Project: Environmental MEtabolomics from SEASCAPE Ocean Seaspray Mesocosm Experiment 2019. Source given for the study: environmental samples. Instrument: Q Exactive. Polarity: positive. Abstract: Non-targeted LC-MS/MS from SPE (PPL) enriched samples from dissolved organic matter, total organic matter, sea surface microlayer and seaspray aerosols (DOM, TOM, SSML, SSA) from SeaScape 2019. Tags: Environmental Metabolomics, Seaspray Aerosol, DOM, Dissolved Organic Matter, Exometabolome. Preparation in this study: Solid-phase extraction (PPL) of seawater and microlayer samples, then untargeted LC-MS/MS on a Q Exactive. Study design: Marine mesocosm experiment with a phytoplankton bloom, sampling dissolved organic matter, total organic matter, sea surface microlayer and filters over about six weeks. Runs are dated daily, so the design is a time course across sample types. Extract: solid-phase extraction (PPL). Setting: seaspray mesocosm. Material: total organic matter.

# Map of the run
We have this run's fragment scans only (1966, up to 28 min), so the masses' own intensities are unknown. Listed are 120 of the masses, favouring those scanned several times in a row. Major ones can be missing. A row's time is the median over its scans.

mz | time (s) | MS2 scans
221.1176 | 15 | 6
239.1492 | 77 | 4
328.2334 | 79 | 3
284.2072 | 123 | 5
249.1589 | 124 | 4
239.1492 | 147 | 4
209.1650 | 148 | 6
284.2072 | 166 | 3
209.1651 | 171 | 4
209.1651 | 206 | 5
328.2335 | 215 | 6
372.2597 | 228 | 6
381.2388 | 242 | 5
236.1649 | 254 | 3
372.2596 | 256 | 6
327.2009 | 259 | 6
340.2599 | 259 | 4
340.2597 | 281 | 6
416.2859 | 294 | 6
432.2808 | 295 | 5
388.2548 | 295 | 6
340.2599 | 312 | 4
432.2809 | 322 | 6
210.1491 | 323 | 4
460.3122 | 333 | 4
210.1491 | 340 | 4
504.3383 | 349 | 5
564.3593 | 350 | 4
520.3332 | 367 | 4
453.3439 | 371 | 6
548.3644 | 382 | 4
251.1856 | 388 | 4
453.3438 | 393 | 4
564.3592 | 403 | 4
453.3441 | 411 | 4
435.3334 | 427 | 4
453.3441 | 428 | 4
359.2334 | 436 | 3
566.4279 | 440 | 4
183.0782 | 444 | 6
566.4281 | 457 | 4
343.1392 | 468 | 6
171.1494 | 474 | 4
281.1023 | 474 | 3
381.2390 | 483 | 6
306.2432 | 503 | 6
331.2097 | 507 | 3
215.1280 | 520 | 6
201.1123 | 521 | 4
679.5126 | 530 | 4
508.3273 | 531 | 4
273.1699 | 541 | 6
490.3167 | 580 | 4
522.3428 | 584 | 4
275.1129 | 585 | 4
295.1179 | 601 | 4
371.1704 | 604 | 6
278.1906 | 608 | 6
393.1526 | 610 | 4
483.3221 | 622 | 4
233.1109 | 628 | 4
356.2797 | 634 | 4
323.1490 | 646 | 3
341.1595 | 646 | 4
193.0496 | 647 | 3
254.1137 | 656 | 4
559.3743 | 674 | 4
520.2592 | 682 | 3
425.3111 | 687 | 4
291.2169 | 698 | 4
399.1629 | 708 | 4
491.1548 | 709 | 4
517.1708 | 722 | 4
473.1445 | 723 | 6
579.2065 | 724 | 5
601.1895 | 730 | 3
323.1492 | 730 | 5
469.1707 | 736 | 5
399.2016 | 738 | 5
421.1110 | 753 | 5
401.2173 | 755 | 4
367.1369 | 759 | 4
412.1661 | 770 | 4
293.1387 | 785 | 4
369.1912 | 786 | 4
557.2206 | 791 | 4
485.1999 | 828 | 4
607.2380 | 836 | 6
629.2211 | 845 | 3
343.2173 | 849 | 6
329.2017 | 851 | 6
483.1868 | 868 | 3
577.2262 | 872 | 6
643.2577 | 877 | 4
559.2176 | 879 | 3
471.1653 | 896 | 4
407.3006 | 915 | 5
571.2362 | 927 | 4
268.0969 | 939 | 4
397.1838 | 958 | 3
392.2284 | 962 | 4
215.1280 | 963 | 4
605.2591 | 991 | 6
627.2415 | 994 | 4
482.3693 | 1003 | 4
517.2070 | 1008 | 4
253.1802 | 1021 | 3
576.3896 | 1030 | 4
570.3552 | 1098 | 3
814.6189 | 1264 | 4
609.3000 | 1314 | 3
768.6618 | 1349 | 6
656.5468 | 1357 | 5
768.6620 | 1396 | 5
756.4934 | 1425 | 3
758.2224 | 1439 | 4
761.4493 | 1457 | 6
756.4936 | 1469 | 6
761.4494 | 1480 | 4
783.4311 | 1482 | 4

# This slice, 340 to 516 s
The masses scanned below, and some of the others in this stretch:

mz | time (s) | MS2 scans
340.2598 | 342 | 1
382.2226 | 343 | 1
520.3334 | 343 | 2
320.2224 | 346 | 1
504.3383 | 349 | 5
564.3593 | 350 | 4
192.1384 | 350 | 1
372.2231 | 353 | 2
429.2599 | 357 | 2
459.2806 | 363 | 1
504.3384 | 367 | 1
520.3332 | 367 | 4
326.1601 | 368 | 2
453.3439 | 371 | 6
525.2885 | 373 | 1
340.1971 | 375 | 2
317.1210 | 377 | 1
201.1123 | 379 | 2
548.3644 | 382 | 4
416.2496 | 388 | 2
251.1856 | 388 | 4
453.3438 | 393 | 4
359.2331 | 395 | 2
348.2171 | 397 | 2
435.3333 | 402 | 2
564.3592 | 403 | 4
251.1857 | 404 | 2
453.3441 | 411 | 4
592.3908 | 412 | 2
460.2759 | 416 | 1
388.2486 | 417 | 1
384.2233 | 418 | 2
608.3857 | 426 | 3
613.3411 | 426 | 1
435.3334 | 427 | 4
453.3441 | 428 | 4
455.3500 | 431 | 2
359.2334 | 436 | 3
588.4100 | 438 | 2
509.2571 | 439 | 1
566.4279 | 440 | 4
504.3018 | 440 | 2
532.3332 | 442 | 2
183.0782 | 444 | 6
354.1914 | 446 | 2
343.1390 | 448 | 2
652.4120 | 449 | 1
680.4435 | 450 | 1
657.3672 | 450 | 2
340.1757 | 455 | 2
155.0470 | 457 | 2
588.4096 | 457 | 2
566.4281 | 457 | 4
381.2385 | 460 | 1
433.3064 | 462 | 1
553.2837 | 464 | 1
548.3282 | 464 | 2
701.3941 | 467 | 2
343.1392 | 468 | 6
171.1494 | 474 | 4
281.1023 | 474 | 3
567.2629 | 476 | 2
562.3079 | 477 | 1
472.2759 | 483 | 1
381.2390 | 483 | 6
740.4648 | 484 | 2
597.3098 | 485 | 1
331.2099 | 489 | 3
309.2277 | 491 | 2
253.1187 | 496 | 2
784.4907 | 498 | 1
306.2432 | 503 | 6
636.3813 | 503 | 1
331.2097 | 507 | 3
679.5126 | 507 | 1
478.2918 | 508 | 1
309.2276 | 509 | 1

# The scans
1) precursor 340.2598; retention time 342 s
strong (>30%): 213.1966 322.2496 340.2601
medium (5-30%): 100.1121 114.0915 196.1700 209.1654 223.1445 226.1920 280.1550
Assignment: Likely formula C18H33N3O3 ([M+H]+, ion C18H34N3O3+).
Annotated peaks: 100.1121: C6H14N+ | 114.0915: C6H12NO+ | 196.1700: C12H22NO+ | 209.1654: C12H21N2O+ | 213.1966: C12H25N2O+ | 223.1445: C12H19N2O2+ | 226.1920: C12H24N3O+ | 322.2496: C18H32N3O2+ (loss of H2O) | 340.2601: C18H34N3O3+ precursor
Possible structures for C18H33N3O3 [M+H]+ (probability): O=C1CCCCCNC(=O)CCCCC(=O)NCCCCCCN1 (in silico) 15% | O=C1CCCCCNC(=O)CCCCCNC(=O)CCCCCN1 8% | something else 77%

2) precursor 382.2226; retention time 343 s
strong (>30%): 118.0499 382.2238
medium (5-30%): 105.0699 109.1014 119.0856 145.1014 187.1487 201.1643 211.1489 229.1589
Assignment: Tentative composition C20H32NO6+.
Annotated peaks: 105.0699: C8H9+ | 109.1014: C8H13+ | 118.0499: C4H8NO3+ | 119.0856: C9H11+ | 145.1014: C11H13+ | 187.1487: C14H19+ | 201.1643: C15H21+ | 229.1589: C16H21O+ | 382.2238: C20H32NO6+ precursor

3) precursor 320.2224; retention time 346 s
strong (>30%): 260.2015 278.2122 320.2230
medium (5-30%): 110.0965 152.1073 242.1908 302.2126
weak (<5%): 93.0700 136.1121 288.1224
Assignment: Composition C19H30NO3+; not identified further.
Annotated peaks: 93.0700: C7H9+ | 110.0965: C7H12N+ | 136.1121: C9H14N+ | 152.1073: C9H14NO+ | 242.1908: C17H24N+ (loss of C2H6O3) | 260.2015: C17H26NO+ (loss of C2H4O2) | 278.2122: C17H28NO2+ (loss of C2H2O) | 302.2126: C19H28NO2+ (loss of H2O) | 320.2230: C19H30NO3+ precursor

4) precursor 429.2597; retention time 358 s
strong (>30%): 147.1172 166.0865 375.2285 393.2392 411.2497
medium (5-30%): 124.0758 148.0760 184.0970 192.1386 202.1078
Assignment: Likely formula C21H36N2O7 ([M+H]+, ion C21H37N2O7+).
Annotated peaks: 124.0758: C7H10NO+ | 147.1172: C11H15+ | 148.0760: C9H10NO+ | 166.0865: C9H12NO2+ | 184.0970: C9H14NO3+ | 192.1386: C12H18NO+ | 202.1078: C9H16NO4+ | 375.2285: C21H31N2O4+ (loss of 3 H2O) | 393.2392: C21H33N2O5+ (loss of 2 H2O) | 411.2497: C21H35N2O6+ (loss of H2O)

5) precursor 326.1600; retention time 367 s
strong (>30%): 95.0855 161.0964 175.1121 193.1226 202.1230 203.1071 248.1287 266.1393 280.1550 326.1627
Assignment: Level 3: related to the [M+H]+ ion of 3-Pyrrolidineacetic acid, 2-carboxy-4-[(1Z,3E,5R)-5-carboxy-1-methyl-1,3-hexadien-1-yl]-, (2S,3S,4S)-, CC(=CC=CC(C)C(=O)O)C1CNC(C(=O)O)C1CC(=O)O, with +CH2 (+14.0157 Da). Likely C16H23NO6, observed as [M+H]+. The link is tentative.
Annotated peaks: 95.0855: C7H11+ | 161.0964: C11H13O+ | 175.1121: C12H15O+ | 193.1226: C12H17O2+ | 202.1230: C13H16NO+ | 203.1071: C13H15O2+ | 248.1287: C14H18NO3+ (loss of C2H6O3) | 266.1393: C14H20NO4+ (loss of C2H4O2) | 280.1550: C15H22NO4+ (loss of CH2O2) | 326.1627: C16H24NO6+ precursor

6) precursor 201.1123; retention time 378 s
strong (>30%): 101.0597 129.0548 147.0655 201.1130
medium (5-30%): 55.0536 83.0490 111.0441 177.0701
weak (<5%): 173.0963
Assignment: Composition C10H17O4+; not identified further.
Annotated peaks: 55.0536: C4H7+ | 83.0490: C5H7O+ | 101.0597: C5H9O2+ | 111.0441: C6H7O2+ (loss of C4H10O2) | 129.0548: C6H9O3+ (loss of C4H8O) | 147.0655: C6H11O4+ (loss of C4H6) | 201.1130: C10H17O4+ precursor

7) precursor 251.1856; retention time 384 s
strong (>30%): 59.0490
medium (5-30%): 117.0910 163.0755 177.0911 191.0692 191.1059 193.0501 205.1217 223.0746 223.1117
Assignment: Likely formula C12H26O5 ([M+H]+, ion C12H27O5+). Likely class: Organooxygen compounds.
Annotated peaks: 59.0490: C3H7O+ | 117.0910: C6H13O2+
Possible structures for C12H26O5 [M+H]+ (probability): Tetrapropylene glycol, CC(O)COC(C)COC(C)COC(C)CO 48% | CC(O)COC(C)COCC(C)OCC(C)O 4% | something else 48%

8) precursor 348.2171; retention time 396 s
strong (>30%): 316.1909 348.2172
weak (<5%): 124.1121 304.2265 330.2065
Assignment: Likely formula C20H29NO4 ([M+H]+, ion C20H30NO4+).
Annotated peaks: 124.1121: C8H14N+ | 304.2265: C19H30NO2+ (loss of CO2) | 316.1909: C19H26NO3+ (loss of CH4O) | 330.2065: C20H28NO3+ (loss of H2O) | 348.2172: C20H30NO4+ precursor

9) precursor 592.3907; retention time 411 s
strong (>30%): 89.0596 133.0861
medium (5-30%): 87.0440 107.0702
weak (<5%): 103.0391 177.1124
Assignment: Likely formula C26H54O13 ([M+NH4]+, ion C26H58NO13+). Likely class: Organooxygen compounds.
Annotated peaks: 87.0440: C4H7O2+ | 89.0596: C4H9O2+ | 103.0391: C4H7O3+ | 107.0702: C4H11O3+ | 133.0861: C6H13O3+ | 177.1124: C8H17O4+
Possible structures for C26H54O13 [M+NH4]+ (probability): CCOCCOCCOCCOCCOCCOCCOCCOCCOCCOCCOCCOCCO 43% | OCCOCCOCCOCCOCCOCCCCOCCOCCOCCOCCOCCOCCO 5% | something else 52%

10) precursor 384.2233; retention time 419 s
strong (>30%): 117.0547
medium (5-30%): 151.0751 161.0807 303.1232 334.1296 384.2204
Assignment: Likely formula C16H30O9 ([M+NH4]+, ion C16H34NO9+).
Annotated peaks: 117.0547: C5H9O3+ | 151.0751: C9H11O2+ | 161.0807: C7H13O4+ | 384.2204: C16H34NO9+ precursor
Possible structures for C16H30O9 [M+NH4]+ (probability): CCOC(=O)CCOCCOCCOCCOCCOCC(=O)OC 13% | something else 87%

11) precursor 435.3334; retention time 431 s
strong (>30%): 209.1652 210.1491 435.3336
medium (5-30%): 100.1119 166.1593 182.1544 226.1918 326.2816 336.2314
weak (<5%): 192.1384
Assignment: Likely formula C24H42N4O3 ([M+H]+, ion C24H43N4O3+).
Annotated peaks: 100.1119: C6H14N+ | 166.1593: C11H20N+ | 182.1544: C11H20NO+ | 192.1384: C12H18NO+ | 209.1652: C12H21N2O+ | 210.1491: C12H20NO2+ | 226.1918: C12H24N3O+ | 435.3336: C24H43N4O3+ precursor

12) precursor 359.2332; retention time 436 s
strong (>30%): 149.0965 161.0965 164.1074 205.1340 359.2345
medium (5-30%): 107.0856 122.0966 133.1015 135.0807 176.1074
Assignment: Composition C21H31N2O3+; not identified further.
Annotated peaks: 107.0856: C8H11+ | 122.0966: C8H12N+ | 133.1015: C10H13+ | 135.0807: C9H11O+ | 149.0965: C10H13O+ | 161.0965: C11H13O+ | 164.1074: C10H14NO+ | 176.1074: C11H14NO+ | 205.1340: C12H17N2O+ | 359.2345: C21H31N2O3+ precursor

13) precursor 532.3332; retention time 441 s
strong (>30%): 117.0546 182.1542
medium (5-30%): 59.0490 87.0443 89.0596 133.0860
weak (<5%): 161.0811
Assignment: Composition C23H50NO12+; not identified further. Likely class: Carboxylic acids and derivatives.
Annotated peaks: 59.0490: C3H7O+ | 87.0443: C4H7O2+ | 89.0596: C4H9O2+ | 117.0546: C5H9O3+ | 133.0860: C6H13O3+ | 161.0811: C7H13O4+ | 182.1542: C11H20NO+

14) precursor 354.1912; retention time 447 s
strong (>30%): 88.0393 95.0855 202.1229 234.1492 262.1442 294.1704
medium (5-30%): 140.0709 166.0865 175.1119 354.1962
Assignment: Composition C18H28NO6+; not identified further.
Annotated peaks: 88.0393: C3H6NO2+ | 95.0855: C7H11+ | 140.0709: C7H10NO2+ | 166.0865: C9H12NO2+ | 175.1119: C12H15O+ | 202.1229: C13H16NO+ | 234.1492: C14H20NO2+ | 262.1442: C15H20NO3+ (loss of C3H8O3) | 294.1704: C16H24NO4+ (loss of C2H4O2)

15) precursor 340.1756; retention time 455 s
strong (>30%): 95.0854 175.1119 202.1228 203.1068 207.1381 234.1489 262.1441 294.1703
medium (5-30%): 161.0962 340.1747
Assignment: Likely formula C17H25NO6 ([M+H]+, ion C17H26NO6+). Likely class: Carboxylic acids and derivatives.
Annotated peaks: 95.0854: C7H11+ | 161.0962: C11H13O+ | 175.1119: C12H15O+ | 202.1228: C13H16NO+ | 203.1068: C13H15O2+ | 207.1381: C13H19O2+ | 234.1489: C14H20NO2+ | 262.1441: C15H20NO3+ (loss of C2H6O3) | 294.1703: C16H24NO4+ (loss of CH2O2) | 340.1747: C17H26NO6+ precursor

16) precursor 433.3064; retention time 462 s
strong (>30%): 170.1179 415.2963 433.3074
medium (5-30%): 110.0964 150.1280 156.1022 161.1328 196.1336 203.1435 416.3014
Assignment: Composition C25H41N2O4+; not identified further.
Annotated peaks: 110.0964: C7H12N+ | 150.1280: C10H16N+ | 156.1022: C8H14NO2+ | 161.1328: C12H17+ | 170.1179: C9H16NO2+ | 196.1336: C11H18NO2+ | 203.1435: C14H19O+ | 415.2963: C25H39N2O3+ (loss of H2O) | 433.3074: C25H41N2O4+ precursor

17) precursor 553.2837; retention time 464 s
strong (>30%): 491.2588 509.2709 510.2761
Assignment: Composition C23H46NaO13+; not identified further. Another ion of the same compound would help confirm this.

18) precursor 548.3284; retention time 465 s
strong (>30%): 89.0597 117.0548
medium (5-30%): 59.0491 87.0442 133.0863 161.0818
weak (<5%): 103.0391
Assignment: Likely COC(=O)COCCOCCOCCOCCOCCOCCOCCOCCOCCOCCO (C23H46O13, [M+NH4]+). Likely class: Carboxylic acids and derivatives.
Annotated peaks: 59.0491: C3H7O+ | 87.0442: C4H7O2+ | 89.0597: C4H9O2+ | 103.0391: C4H7O3+ | 117.0548: C5H9O3+ | 133.0863: C6H13O3+ | 161.0818: C7H13O4+
Possible structures for C23H46O13 [M+NH4]+ (probability): COC(=O)COCCOCCOCCOCCOCCOCCOCCOCCOCCOCCO 72% | O=C(O)CCOCCOCCOCCOCCOCCOCCOCCOCCOCCOCCO 4% | something else 24%

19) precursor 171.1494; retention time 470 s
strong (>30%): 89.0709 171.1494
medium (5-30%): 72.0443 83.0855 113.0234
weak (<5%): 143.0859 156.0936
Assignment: Likely formula C9H18N2O ([M+H]+, ion C9H19N2O+).
Annotated peaks: 72.0443: C3H6NO+ (loss of C6H13N) | 83.0855: C6H11+ (loss of C3H8N2O) | 89.0709: C3H9N2O+ (loss of C6H10) | 171.1494: C9H19N2O+ precursor
Possible structures for C9H18N2O [M+H]+ (probability): 3-Cyclohexyl-1,1-dimethylurea, CN(C)C(=O)NC1CCCCC1 27% | something else 73%

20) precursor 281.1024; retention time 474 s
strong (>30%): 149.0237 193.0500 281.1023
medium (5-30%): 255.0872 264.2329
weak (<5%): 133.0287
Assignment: Tentative composition C14H17O6+.
Annotated peaks: 133.0287: C8H5O2+ | 149.0237: C8H5O3+ | 193.0500: C10H9O4+ (loss of C4H8O2) | 255.0872: C12H15O6+ (loss of C2H2) | 281.1023: C14H17O6+ precursor
Possible structures for C14H16O6 [M+H]+ (probability): O=C1OCCOCCOCCOC(=O)c2cccc1c2 26% | O=C1OCCOCCOCCOC(=O)c2ccccc21 (in silico) 3% | something else 71%

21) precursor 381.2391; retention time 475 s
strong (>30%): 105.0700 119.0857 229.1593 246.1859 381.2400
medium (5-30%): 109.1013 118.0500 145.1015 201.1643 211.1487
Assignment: Ranked ion formulas (unconfirmed): C20H33N2O5+, score 0.83. If right, neutral C20H32N2O5, [M+H]+. If C20H33N2O5+: assigned ions: 246.1859 C16H24NO+, 229.1593 C16H21O+, 201.1643 C15H21+, 145.1015 C11H13+, 119.0857 C9H11+, 118.0500 C4H8NO3+, 109.1013 C8H13+, 105.0700 C8H9+. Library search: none.

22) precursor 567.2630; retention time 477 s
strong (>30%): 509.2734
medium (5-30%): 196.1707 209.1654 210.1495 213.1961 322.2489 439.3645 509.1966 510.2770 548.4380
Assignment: Composition C23H44NaO14+; not identified further. Another ion of the same compound would help confirm this.

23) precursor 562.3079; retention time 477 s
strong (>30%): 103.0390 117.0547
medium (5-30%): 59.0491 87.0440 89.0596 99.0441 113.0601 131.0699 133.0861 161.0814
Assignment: Tentatively COC(=O)COCCOCCOCCOCCOCCOCCOCCOCCOCCOCC(=O)O (C23H44O14, [M+NH4]+). Likely class: Carboxylic acids and derivatives.
Annotated peaks: 59.0491: C3H7O+ | 87.0440: C4H7O2+ | 89.0596: C4H9O2+ | 99.0441: C5H7O2+ | 103.0390: C4H7O3+ | 113.0601: C6H9O2+ | 117.0547: C5H9O3+ | 131.0699: C6H11O3+ | 133.0861: C6H13O3+ | 161.0814: C7H13O4+
Possible structures for C23H44O14 [M+NH4]+ (probability): COC(=O)COCCOCCOCCOCCOCCOCCOCCOCCOCCOCC(=O)O 63% | something else 37%

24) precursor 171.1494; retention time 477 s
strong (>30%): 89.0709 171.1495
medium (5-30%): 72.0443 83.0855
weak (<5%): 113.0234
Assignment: Likely formula C9H18N2O ([M+H]+, ion C9H19N2O+).
Annotated peaks: 72.0443: C3H6NO+ (loss of C6H13N) | 83.0855: C6H11+ (loss of C3H8N2O) | 89.0709: C3H9N2O+ (loss of C6H10) | 171.1495: C9H19N2O+ precursor
Possible structures for C9H18N2O [M+H]+ (probability): 3-Cyclohexyl-1,1-dimethylurea, CN(C)C(=O)NC1CCCCC1 28% | something else 72%

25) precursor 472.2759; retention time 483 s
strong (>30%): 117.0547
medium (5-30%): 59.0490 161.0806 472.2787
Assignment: Likely formula C20H38O11 ([M+NH4]+, ion C20H42NO11+).
Annotated peaks: 59.0490: C3H7O+ | 117.0547: C5H9O3+ | 161.0806: C7H13O4+ | 472.2787: C20H42NO11+ precursor
Possible structures for C20H38O11 [M+NH4]+ (probability): CCOC(=O)CCOCCOCCOCCOCCOCCOCCOCC(=O)OC 39% | COC(=O)CCOCCOCCOCCOCCOCCOCCOCCC(=O)OC 3% | something else 58%

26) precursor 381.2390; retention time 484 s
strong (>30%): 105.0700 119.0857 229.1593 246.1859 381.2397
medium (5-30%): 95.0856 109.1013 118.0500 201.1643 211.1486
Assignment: Ranked ion formulas (unconfirmed): C20H33N2O5+, score 0.87. If right, neutral C20H32N2O5, [M+H]+. If C20H33N2O5+: assigned ions: 246.1859 C16H24NO+, 229.1593 C16H21O+, 201.1643 C15H21+, 119.0857 C9H11+, 118.0500 C4H8NO3+, 109.1013 C8H13+, 105.0700 C8H9+, 95.0856 C7H11+. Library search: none.

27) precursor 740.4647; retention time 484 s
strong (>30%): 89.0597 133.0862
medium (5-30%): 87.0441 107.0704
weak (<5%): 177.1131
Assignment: Likely HO-PEG16-OH, OCCOCCOCCOCCOCCOCCOCCOCCOCCOCCOCCOCCOCCOCCOCCOCCO (C32H66O17, [M+NH4]+). Likely class: Organooxygen compounds.
Annotated peaks: 87.0441: C4H7O2+ | 89.0597: C4H9O2+ | 107.0704: C4H11O3+ | 133.0862: C6H13O3+ | 177.1131: C8H17O4+
Possible structures for C32H66O17 [M+NH4]+ (probability): HO-PEG16-OH, OCCOCCOCCOCCOCCOCCOCCOCCOCCOCCOCCOCCOCCOCCOCCOCCO 84% | something else 16%

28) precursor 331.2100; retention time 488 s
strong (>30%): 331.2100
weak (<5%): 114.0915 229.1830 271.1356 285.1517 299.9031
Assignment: Composition C15H32NaO6+; not identified further. Another ion of the same compound would help confirm this.

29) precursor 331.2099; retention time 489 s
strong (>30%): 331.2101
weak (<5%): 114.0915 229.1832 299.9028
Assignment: Tentative composition C15H32NaO6+. Another ion of the same compound would help confirm this.

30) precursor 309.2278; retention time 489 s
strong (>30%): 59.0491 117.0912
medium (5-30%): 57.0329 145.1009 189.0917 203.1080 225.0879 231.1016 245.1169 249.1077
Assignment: Likely formula C15H32O6 ([M+H]+, ion C15H33O6+). Likely class: Organooxygen compounds.
Annotated peaks: 57.0329: C3H5O+ | 59.0491: C3H7O+ | 117.0912: C6H13O2+ | 145.1009: C11H13+
Possible structures for C15H32O6 [M+H]+ (probability): PPG (5), CC(O)COC(C)COC(C)COC(C)COC(C)CO 24% | something else 76%

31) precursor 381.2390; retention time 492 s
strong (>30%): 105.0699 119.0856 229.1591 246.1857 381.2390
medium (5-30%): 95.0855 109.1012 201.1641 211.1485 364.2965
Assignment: Ranked ion formulas (unconfirmed): C20H33N2O5+, score 0.51. If right, neutral C20H32N2O5, [M+H]+. If C20H33N2O5+: fragment formulas: 246.1857 C16H24NO+, 229.1591 C16H21O+, 201.1641 C15H21+, 119.0856 C9H11+, 109.1012 C8H13+, 105.0699 C8H9+, 95.0855 C7H11+. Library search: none.

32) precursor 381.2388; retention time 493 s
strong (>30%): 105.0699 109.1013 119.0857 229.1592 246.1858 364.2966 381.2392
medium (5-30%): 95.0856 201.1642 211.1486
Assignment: Ranked ion formulas (unconfirmed): C20H33N2O5+, score 0.53. If right, neutral C20H32N2O5, [M+H]+. If C20H33N2O5+: assigned product ions: 246.1858 C16H24NO+, 229.1592 C16H21O+, 201.1642 C15H21+, 119.0857 C9H11+, 109.1013 C8H13+, 105.0699 C8H9+, 95.0856 C7H11+. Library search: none.

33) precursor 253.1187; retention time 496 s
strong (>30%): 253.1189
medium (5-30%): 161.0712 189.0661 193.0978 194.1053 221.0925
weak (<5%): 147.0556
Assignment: Likely formula C12H16N2O4 ([M+H]+, ion C12H17N2O4+).
Annotated peaks: 147.0556: C8H7N2O+ | 161.0712: C9H9N2O+ (loss of C3H8O3) | 189.0661: C10H9N2O2+ | 193.0978: C10H13N2O2+ (loss of C2H4O2) | 194.1053: C10H14N2O2+• | 221.0925: C11H13N2O3+ (loss of CH4O) | 253.1189: C12H17N2O4+ precursor
Possible structures for C12H16N2O4 [M+H]+ (probability): methyl 3-[5-(3-methoxy-3-oxopropyl)pyrazin-2-yl]propanoate, COC(=O)CCc1cnc(CCC(=O)OC)cn1 11% | something else 89%

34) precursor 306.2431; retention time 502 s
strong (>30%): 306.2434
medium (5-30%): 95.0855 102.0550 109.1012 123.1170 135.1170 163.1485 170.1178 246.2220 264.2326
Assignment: Composition C19H32NO2+; not identified further.
Annotated peaks: 95.0855: C7H11+ | 102.0550: C4H8NO2+ | 109.1012: C8H13+ | 123.1170: C9H15+ | 135.1170: C10H15+ | 163.1485: C12H19+ | 170.1178: C9H16NO2+ | 246.2220: C17H28N+ (loss of C2H4O2) | 264.2326: C17H30NO+ (loss of C2H2O) | 306.2434: C19H32NO2+ precursor

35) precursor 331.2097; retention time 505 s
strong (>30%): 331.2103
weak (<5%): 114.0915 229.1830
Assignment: Composition C15H32NaO6+; not identified further. Another ion of the same compound would help confirm this.

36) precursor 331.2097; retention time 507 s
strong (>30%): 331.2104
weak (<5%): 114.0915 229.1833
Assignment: Composition C15H32NaO6+; not identified further. Another ion of the same compound would help confirm this.

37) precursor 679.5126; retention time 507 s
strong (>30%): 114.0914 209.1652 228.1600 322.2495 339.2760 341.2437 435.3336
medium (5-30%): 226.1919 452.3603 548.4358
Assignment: Tentative composition C36H67N6O6+. A better scan would help confirm this.
Annotated peaks: 114.0914: C6H12NO+ | 209.1652: C12H21N2O+ | 226.1919: C12H24N3O+ | 228.1600: C12H22NO3+ | 322.2495: C18H32N3O2+ | 339.2760: C18H35N4O2+ | 341.2437: C18H33N2O4+ | 435.3336: C24H43N4O3+ | 452.3603: C24H46N5O3+

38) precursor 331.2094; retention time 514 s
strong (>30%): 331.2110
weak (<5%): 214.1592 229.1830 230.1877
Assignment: Composition C15H32NaO6+; not identified further. Another ion of the same compound would help confirm this.

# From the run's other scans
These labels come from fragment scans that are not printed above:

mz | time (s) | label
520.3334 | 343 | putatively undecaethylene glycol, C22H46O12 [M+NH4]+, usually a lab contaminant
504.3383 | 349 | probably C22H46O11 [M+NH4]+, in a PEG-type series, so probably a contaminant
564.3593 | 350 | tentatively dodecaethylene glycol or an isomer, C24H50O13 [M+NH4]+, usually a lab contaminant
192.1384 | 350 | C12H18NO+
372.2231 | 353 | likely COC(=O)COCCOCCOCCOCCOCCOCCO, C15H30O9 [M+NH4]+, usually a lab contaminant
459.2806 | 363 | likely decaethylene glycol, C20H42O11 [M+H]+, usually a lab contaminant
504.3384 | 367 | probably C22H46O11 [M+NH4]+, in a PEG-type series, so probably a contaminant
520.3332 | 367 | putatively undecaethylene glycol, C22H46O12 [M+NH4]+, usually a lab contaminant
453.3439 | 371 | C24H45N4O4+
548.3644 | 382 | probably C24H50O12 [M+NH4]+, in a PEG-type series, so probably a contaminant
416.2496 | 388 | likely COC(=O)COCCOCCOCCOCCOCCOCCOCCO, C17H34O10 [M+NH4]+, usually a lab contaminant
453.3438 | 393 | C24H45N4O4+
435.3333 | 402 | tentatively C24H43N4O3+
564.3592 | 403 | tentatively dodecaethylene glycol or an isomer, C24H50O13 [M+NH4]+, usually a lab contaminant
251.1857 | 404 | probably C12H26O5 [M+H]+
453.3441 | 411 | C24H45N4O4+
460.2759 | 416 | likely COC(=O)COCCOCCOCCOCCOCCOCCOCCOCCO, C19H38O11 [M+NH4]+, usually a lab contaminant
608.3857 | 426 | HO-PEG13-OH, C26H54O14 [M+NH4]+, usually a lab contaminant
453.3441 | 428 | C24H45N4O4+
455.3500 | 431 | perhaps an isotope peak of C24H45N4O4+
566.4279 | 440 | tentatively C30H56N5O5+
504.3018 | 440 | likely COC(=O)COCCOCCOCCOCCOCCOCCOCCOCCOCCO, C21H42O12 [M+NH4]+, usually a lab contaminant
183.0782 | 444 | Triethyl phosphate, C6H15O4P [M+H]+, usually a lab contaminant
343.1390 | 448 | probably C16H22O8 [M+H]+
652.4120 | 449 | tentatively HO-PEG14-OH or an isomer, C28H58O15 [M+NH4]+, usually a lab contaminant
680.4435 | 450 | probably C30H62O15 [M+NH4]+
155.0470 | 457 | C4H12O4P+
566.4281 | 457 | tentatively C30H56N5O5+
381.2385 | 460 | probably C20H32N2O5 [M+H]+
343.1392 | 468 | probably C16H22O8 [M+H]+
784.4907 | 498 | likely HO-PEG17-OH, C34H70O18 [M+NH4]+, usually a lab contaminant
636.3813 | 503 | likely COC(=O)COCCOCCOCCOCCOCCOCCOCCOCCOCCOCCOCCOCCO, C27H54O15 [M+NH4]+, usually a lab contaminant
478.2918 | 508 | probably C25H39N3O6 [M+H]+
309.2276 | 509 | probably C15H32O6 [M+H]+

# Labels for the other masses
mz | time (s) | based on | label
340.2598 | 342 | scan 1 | probably C18H33N3O3 [M+H]+
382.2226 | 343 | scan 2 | tentatively C20H32NO6+
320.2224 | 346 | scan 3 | C19H30NO3+
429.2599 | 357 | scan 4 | probably C21H36N2O7 [M+H]+
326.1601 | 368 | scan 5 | probably C16H23NO6 [M+H]+
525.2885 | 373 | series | likely a PEG-type polymer or detergent, in a series 44.026 Da apart in neutral mass
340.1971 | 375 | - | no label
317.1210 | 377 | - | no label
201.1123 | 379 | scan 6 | C10H17O4+
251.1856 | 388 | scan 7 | probably C12H26O5 [M+H]+
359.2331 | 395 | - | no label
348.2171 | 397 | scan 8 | probably C20H29NO4 [M+H]+
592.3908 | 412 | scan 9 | probably C26H54O13 [M+NH4]+, in a PEG-type series, so probably a contaminant
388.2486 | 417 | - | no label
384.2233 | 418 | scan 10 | probably C16H30O9 [M+NH4]+
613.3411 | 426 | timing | probably [M+Na]+ of the molecule that gives 608.3857 (HO-PEG13-OH), usually a lab contaminant
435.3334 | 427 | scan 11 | probably C24H42N4O3 [M+H]+
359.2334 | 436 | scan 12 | C21H31N2O3+
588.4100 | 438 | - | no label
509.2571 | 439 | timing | probably [M+Na]+ of the molecule that gives 504.3018 (likely COC(=O)COCCOCCOCCOCCOCCOCCOCCOCCOCCO), usually a lab contaminant
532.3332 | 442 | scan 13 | C23H50NO12+
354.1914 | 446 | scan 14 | C18H28NO6+
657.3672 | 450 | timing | probably [M+Na]+ of the molecule that gives 652.4120 (tentatively HO-PEG14-OH or an isomer), usually a lab contaminant
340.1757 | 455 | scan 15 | probably C17H25NO6 [M+H]+
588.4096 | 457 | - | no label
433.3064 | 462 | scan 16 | C25H41N2O4+
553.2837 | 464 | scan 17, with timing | probably [M+Na]+ of the molecule that gives 548.3282 (likely COC(=O)COCCOCCOCCOCCOCCOCCOCCOCCOCCOCCO), usually a lab contaminant
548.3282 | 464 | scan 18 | likely COC(=O)COCCOCCOCCOCCOCCOCCOCCOCCOCCOCCO, C23H46O13 [M+NH4]+, usually a lab contaminant
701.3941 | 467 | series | likely a PEG-type polymer or detergent, in a series 44.026 Da apart in neutral mass
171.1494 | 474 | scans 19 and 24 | probably C9H18N2O [M+H]+
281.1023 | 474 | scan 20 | tentatively C14H17O6+
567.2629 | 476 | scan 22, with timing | probably [M+Na]+ of the molecule that gives 562.3079 (tentatively COC(=O)COCCOCCOCCOCCOCCOCCOCCOCCOCCOCC(=O)O), usually a lab contaminant
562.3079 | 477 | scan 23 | tentatively COC(=O)COCCOCCOCCOCCOCCOCCOCCOCCOCCOCC(=O)O, C23H44O14 [M+NH4]+, usually a lab contaminant
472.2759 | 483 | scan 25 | probably C20H38O11 [M+NH4]+
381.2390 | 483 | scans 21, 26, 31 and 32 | no label
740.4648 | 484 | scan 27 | likely HO-PEG16-OH, C32H66O17 [M+NH4]+, usually a lab contaminant
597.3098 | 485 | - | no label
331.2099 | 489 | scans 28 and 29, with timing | probably [M+Na]+ of the molecule that gives 309.2277 (C15H32O6)
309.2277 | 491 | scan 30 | probably C15H32O6 [M+H]+
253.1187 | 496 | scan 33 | probably C12H16N2O4 [M+H]+
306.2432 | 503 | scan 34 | C19H32NO2+
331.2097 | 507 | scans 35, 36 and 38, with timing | probably [M+Na]+ of the molecule that gives 309.2276 (C15H32O6)
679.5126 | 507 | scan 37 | tentatively C36H67N6O6+

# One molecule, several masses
- At 426 s, 2 masses probably come from one molecule, HO-PEG13-OH (C26H54O14), usually a lab contaminant: 608.3857 [M+NH4]+ and 613.3411 [M+Na]+.
- At 440 s, 2 masses probably come from one molecule, likely COC(=O)COCCOCCOCCOCCOCCOCCOCCOCCOCCO (C21H42O12), usually a lab contaminant: 504.3018 [M+NH4]+ and 509.2571 [M+Na]+.
- At 449 s, 2 masses probably come from one molecule, tentatively HO-PEG14-OH or an isomer (C28H58O15), usually a lab contaminant: 652.4120 [M+NH4]+ and 657.3672 [M+Na]+.
- At 464 s, 2 masses probably come from one molecule, likely COC(=O)COCCOCCOCCOCCOCCOCCOCCOCCOCCOCCO (C23H46O13), usually a lab contaminant: 548.3282 [M+NH4]+ and 553.2837 [M+Na]+.
- At 477 s, 2 masses probably come from one molecule, tentatively COC(=O)COCCOCCOCCOCCOCCOCCOCCOCCOCCOCC(=O)O (C23H44O14), usually a lab contaminant: 562.3079 [M+NH4]+ and 567.2629 [M+Na]+.
- At 491 s, 2 masses probably come from one molecule, C15H32O6: 309.2277 [M+H]+ and 331.2099 [M+Na]+.
- At 509 s, 2 masses probably come from one molecule, C15H32O6: 309.2276 [M+H]+ and 331.2097 [M+Na]+.